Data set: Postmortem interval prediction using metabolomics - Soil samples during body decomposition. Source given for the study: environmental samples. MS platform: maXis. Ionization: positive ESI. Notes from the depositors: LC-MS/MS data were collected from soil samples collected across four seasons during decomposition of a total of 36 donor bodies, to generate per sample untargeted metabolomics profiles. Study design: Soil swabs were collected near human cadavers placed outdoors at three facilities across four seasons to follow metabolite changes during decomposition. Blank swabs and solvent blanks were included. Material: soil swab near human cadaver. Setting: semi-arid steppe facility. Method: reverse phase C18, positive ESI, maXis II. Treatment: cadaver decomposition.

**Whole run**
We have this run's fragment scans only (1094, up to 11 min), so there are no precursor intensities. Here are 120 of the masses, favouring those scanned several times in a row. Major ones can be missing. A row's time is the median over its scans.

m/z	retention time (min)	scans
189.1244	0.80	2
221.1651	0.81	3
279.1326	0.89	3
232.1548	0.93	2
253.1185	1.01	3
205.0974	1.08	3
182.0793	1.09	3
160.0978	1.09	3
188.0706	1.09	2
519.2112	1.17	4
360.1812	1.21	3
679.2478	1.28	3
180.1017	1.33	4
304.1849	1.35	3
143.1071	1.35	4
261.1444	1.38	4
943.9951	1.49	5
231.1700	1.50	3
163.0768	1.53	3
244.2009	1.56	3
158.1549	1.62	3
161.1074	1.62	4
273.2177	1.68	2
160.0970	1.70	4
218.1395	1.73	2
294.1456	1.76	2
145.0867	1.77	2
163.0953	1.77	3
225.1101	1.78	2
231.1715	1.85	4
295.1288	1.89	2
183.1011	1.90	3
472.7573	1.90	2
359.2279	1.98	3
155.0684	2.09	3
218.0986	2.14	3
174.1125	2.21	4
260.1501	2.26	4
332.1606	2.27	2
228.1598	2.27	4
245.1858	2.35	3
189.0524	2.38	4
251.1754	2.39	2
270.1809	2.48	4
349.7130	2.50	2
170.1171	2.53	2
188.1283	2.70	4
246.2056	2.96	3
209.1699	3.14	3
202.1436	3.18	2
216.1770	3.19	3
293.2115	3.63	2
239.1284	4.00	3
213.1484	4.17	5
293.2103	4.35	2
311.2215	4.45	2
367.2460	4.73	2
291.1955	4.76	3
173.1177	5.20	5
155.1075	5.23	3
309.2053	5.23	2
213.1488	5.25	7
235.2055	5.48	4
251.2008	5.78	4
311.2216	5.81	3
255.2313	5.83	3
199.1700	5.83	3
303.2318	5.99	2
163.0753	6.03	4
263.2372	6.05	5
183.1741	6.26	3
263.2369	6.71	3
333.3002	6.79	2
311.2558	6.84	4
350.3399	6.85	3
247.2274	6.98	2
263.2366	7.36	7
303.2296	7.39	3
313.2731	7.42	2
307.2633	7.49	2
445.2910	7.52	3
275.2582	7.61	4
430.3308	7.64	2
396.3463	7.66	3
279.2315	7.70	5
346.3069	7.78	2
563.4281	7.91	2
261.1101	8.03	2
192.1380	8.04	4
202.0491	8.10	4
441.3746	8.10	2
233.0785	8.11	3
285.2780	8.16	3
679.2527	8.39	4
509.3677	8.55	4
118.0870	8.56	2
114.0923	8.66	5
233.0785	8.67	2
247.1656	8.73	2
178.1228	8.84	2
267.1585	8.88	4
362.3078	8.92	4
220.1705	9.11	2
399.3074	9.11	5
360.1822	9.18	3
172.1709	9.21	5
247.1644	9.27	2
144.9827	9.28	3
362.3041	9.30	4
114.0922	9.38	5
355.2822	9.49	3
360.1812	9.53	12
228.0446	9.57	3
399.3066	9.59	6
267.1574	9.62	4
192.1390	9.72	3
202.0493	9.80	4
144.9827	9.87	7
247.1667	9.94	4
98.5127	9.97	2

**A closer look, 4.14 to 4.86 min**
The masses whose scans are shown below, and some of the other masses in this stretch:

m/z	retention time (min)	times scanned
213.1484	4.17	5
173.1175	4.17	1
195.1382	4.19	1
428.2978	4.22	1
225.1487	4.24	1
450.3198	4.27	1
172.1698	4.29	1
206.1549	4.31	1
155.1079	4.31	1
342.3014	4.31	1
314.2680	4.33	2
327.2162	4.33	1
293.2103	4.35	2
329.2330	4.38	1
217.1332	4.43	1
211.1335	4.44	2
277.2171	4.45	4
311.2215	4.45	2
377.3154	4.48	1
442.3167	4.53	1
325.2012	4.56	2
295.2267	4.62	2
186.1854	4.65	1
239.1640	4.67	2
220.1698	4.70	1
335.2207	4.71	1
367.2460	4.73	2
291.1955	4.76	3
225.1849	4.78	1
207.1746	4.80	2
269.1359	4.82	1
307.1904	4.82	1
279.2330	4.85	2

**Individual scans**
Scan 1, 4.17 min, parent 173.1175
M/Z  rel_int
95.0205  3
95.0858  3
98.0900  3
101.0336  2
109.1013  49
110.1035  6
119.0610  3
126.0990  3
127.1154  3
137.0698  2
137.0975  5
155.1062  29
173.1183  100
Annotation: Losses from the precursor: H2O to 155.1062, 2 H2O to 137.0975, CH2O2 + H2O to 109.1013. C9H17O3+; most likely C9H16O3 as [M+H]+. No structure assigned. A better scan would help confirm this. Confidence 0.85.

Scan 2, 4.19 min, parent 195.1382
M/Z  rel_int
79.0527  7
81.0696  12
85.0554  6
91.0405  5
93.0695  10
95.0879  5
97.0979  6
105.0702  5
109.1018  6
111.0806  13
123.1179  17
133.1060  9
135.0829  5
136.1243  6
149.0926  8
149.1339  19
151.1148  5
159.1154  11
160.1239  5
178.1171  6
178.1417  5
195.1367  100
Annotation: Assigned ions: 149.1339 C11H17+, 123.1179 C9H15+, 111.0806 C7H11O+. The ion is C12H19O2+. Confidence 0.98.

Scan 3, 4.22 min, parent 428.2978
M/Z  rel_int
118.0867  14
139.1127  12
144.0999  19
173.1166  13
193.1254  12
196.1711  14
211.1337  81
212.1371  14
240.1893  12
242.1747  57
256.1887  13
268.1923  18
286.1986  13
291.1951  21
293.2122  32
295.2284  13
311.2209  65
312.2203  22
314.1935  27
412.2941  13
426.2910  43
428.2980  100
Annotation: Small ions: 118.0867 C5H12NO2+.

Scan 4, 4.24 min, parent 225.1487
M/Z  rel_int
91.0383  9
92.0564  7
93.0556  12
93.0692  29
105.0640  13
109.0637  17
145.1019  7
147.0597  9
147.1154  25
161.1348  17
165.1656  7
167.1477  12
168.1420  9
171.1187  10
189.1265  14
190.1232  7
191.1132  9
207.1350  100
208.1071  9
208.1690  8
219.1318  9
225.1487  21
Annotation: Losses from the precursor: 2 H2O to 189.1265, 3 H2O to 171.1187, CH2O2 + H2O to 161.1348. Assigned ions: 189.1265 C13H17O+, 147.1154 C11H15+, 109.0637 C7H9O+, 93.0692 C7H9+. Tentative composition C13H21O3+.

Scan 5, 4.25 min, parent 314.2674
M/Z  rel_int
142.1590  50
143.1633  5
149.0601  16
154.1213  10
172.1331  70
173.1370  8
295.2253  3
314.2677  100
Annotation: Assigned ions: 172.1331 C9H18NO2+, 154.1213 C9H16NO+, 142.1590 C9H20N+. The ion is C18H36NO3+. Confidence 0.99.

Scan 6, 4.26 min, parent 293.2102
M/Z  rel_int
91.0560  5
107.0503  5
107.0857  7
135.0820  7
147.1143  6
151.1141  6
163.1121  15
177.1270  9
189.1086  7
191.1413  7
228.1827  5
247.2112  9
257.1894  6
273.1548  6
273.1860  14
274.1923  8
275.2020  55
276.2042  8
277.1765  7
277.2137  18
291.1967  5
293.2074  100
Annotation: Fragment formulas: 277.1765 C17H25O3+, 275.2020 C18H27O2+, 177.1270 C12H17O+, 163.1121 C11H15O+. The ion is C18H29O3+. Confidence 0.96.

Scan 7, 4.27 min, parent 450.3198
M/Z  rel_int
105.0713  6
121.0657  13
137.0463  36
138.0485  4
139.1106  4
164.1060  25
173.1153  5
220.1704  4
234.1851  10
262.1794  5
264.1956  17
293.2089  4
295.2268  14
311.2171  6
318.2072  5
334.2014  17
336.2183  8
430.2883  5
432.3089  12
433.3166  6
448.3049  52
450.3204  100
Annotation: Losses from the precursor: H2O to 432.3089. Peaks explained: 334.2014 C19H28NO4+, 264.1956 C16H26NO2+, 164.1060 C10H14NO+. Tentative composition C26H44NO5+. Confidence 0.79.

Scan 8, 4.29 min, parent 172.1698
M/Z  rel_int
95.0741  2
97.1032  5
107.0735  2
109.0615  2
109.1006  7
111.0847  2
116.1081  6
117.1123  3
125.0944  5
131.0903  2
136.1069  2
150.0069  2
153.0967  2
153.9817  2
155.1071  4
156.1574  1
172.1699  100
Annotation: Losses from the precursor: C4H8 to 116.1081. Tentative composition C10H22NO+.

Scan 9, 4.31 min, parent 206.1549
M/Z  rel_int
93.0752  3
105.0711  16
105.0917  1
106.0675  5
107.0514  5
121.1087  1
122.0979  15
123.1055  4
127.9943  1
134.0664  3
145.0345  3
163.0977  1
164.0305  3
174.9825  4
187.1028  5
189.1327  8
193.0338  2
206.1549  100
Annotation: Tentative composition C13H20NO+. A better scan would help confirm this.

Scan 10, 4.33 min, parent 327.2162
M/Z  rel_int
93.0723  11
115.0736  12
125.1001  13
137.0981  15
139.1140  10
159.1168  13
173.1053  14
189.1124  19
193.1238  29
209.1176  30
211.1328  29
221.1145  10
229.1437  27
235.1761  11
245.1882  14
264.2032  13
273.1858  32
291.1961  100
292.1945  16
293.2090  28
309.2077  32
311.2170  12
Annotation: Assigned product ions: 309.2077 C18H29O4+, 291.1961 C18H27O3+. Tentative composition C18H31O5+. Confidence 0.81.

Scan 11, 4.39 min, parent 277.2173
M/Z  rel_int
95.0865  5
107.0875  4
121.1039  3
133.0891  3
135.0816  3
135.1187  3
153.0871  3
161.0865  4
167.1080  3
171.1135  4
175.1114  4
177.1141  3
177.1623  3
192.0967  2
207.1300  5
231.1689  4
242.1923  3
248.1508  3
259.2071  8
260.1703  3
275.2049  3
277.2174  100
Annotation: Losses from the precursor: H2O to 259.2071. Assigned product ions: 259.2071 C18H27O+, 175.1114 C12H15O+, 167.1080 C10H15O2+, 95.0865 C7H11+. Tentative composition C18H29O2+.

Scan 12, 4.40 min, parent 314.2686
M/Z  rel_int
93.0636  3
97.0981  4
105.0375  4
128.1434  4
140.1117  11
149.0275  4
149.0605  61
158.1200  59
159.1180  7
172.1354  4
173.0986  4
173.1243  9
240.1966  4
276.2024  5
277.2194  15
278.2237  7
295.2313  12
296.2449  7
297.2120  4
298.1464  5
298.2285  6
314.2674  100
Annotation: Peaks explained: 240.1966 C14H26NO2+, 159.1180 C12H15+, 128.1434 C8H18N+. Tentative composition C18H36NO3+.

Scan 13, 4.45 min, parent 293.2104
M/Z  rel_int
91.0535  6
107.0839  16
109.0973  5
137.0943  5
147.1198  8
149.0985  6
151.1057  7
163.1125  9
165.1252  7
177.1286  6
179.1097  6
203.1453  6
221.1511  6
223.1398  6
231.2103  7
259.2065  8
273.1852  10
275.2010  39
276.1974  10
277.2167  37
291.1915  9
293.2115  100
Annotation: Losses from the precursor: H2O to 275.2010. Fragments: 275.2010 C18H27O2+, 231.2103 C17H27+, 163.1125 C11H15O+, 107.0839 C8H11+. The ion is C18H29O3+.

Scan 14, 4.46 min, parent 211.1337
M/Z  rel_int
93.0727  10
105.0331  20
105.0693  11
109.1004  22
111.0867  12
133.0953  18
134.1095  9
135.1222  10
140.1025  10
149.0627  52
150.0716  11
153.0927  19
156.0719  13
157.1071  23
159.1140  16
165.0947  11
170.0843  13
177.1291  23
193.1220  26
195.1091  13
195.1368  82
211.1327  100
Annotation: Losses from the precursor: H2O to 193.1220. Assigned product ions: 193.1220 C12H17O2+, 109.1004 C8H13+. Tentative composition C12H19O3+.

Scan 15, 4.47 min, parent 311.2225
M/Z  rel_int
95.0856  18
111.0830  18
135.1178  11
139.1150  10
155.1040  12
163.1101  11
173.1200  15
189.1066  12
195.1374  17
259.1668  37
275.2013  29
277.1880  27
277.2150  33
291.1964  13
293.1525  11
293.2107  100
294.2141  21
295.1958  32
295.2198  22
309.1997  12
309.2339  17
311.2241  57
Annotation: Losses from the precursor: H2O to 293.2107, 2 H2O to 275.2013. Tentative composition C18H31O4+.

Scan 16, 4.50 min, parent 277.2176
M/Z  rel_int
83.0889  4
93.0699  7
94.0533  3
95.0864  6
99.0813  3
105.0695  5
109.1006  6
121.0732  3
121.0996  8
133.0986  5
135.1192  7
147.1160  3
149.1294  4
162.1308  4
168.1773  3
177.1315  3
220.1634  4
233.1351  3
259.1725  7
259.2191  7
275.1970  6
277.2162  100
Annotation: Peaks explained: 121.0996 C9H13+, 109.1006 C8H13+, 95.0864 C7H11+, 93.0699 C7H9+. Tentative composition C18H29O2+.

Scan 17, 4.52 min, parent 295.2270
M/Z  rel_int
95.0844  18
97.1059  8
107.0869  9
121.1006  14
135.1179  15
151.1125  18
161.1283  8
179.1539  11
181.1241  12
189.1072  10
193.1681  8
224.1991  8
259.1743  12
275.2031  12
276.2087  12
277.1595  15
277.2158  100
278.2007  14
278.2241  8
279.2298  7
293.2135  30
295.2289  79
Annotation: Assigned ions: 277.2158 C18H29O2+, 181.1241 C11H17O2+, 151.1125 C10H15O+, 135.1179 C10H15+, 121.1006 C9H13+, 95.0844 C7H11+. The ion is C18H31O3+. Confidence 0.97.

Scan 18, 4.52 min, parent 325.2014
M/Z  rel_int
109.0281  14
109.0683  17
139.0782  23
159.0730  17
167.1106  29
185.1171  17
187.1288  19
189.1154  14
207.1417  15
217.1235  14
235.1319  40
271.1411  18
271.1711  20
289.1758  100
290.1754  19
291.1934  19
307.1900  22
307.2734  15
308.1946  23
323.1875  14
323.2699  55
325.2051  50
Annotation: Losses from the precursor: H2O to 307.1900, 3 H2O to 271.1711.

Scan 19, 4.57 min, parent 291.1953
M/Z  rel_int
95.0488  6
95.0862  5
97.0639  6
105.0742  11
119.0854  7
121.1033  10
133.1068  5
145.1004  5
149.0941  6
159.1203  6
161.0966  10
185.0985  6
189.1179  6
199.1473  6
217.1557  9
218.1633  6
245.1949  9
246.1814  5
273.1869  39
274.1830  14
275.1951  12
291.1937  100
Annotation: Losses from the precursor: H2O to 273.1869. Fragments: 273.1869 C18H25O2+, 161.0966 C11H13O+, 149.0941 C10H13O+, 119.0854 C9H11+, 97.0639 C6H9O+, 95.0488 C6H7O+. The ion is C18H27O3+.

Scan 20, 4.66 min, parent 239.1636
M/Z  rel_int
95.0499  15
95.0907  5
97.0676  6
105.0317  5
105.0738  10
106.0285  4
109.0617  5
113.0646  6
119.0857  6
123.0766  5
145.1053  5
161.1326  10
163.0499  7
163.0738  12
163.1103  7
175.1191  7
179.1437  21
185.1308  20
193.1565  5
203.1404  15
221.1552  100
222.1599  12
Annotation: Assigned product ions: 221.1552 C14H21O2+, 185.1308 C14H17+, 179.1437 C12H19O+, 163.1103 C11H15O+, 161.1326 C12H17+, 95.0499 C6H7O+. The ion is C14H23O3+. Confidence 0.92.

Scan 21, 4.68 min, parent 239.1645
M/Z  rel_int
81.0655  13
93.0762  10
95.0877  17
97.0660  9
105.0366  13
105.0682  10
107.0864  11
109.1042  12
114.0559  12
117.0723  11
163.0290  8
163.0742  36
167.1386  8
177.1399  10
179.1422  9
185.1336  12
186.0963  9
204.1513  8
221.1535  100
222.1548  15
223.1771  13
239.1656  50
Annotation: Losses from the precursor: H2O to 221.1535, 3 H2O to 185.1336. Assigned ions: 221.1535 C14H21O2+, 185.1336 C14H17+, 107.0864 C8H11+, 105.0682 C8H9+. Tentative composition C14H23O3+.

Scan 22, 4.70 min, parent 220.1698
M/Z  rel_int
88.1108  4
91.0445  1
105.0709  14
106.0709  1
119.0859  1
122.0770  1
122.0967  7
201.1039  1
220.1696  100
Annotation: Peaks explained: 122.0967 C8H12N+, 105.0709 C8H9+. C14H22NO+; most likely C14H21NO as [M+H]+. No structure assigned. Confidence 0.95.

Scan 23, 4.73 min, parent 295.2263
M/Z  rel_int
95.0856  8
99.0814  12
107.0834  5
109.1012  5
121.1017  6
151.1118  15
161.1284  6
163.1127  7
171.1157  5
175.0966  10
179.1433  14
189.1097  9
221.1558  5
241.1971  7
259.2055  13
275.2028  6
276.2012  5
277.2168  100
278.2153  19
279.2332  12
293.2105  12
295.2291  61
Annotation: Fragment formulas: 277.2168 C18H29O2+, 179.1433 C12H19O+, 151.1118 C10H15O+. C18H31O3+; most likely C18H30O3 as [M+H]+. No structure assigned. Confidence 0.83.

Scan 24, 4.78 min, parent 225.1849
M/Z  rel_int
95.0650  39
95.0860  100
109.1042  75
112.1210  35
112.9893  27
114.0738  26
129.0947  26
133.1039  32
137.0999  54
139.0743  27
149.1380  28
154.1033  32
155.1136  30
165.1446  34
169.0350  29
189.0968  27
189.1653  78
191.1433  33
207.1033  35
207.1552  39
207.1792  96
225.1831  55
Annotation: Losses from the precursor: 2 H2O to 189.1653. Fragment formulas: 191.1433 C13H19O+, 189.1653 C14H21+, 139.0743 C8H11O2+, 95.0860 C7H11+. The ion is C14H25O2+.

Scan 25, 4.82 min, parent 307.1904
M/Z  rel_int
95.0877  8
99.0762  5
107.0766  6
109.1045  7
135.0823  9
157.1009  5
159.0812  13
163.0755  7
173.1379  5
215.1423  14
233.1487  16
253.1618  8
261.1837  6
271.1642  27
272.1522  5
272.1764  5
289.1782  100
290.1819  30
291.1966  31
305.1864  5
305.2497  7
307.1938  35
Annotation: Losses from the precursor: H2O to 289.1782. Peaks explained: 289.1782 C18H25O3+, 215.1423 C15H19O+, 159.0812 C11H11O+. C18H27O4+; most likely C18H26O4 as [M+H]+. No structure assigned. Confidence 0.74.

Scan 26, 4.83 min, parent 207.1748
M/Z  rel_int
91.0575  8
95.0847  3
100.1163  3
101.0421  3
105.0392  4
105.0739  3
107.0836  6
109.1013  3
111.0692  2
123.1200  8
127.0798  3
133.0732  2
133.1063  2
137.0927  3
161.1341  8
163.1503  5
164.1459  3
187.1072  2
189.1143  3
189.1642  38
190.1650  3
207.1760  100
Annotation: Losses from the precursor: H2O to 189.1642, C2H6O to 161.1341. Assigned product ions: 189.1642 C14H21+, 161.1341 C12H17+, 109.1013 C8H13+, 107.0836 C8H11+, 95.0847 C7H11+. C14H23O+; most likely C14H22O as [M+H]+. No structure assigned. Confidence 0.72.
Possible structures for C14H22O [M+H]+ (probability): CC1=CC2(C=CC(C)O2)C(C(C)C)CC1, p=6% | 2,6,6,7,10-pentamethyl-1-oxaspiro[4.5]deca-3,9-diene, CC1=CCC(C)C(C)(C)C12C=CC(C)O2, p=5% | Etaspirene, CCC1=CCCC(C)(C)C12C=CC(C)O2, p=5% | delta-Methylionone, CC(=O)C(C)=CC1=C(C)CCCC1(C)C, p=3% | none of these, p=81%

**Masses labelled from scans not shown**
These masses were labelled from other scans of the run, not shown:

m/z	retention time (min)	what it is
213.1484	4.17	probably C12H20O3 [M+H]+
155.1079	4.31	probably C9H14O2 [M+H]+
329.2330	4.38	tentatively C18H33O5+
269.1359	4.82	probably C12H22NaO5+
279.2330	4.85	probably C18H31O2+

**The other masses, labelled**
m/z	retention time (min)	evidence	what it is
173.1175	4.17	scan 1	probably C9H16O3 [M+H]+
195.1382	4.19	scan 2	C12H19O2+
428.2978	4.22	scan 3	unknown
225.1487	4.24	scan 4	tentatively C13H21O3+
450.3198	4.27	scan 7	tentatively C26H44NO5+
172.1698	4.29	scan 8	tentatively C10H22NO+
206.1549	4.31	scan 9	tentatively C13H20NO+
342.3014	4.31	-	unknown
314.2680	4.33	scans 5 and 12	C18H36NO3+
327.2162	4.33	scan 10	tentatively C18H31O5+
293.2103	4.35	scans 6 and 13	C18H29O3+
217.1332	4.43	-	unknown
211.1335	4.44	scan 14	tentatively C12H19O3+
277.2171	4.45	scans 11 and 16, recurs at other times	tentatively C18H29O2+ (perhaps background, or a peak's tail)
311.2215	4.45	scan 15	tentatively C18H31O4+
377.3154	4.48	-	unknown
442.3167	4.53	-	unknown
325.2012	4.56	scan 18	unknown
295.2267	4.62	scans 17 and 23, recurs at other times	probably C18H30O3 [M+H]+ (perhaps background, or a peak's tail)
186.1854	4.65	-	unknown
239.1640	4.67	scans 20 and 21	C14H23O3+
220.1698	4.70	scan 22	probably C14H21NO [M+H]+
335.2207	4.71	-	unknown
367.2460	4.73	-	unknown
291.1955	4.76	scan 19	probably C18H27O3+
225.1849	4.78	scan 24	probably C14H25O2+
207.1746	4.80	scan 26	probably C14H22O [M+H]+
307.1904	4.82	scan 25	probably C18H26O4 [M+H]+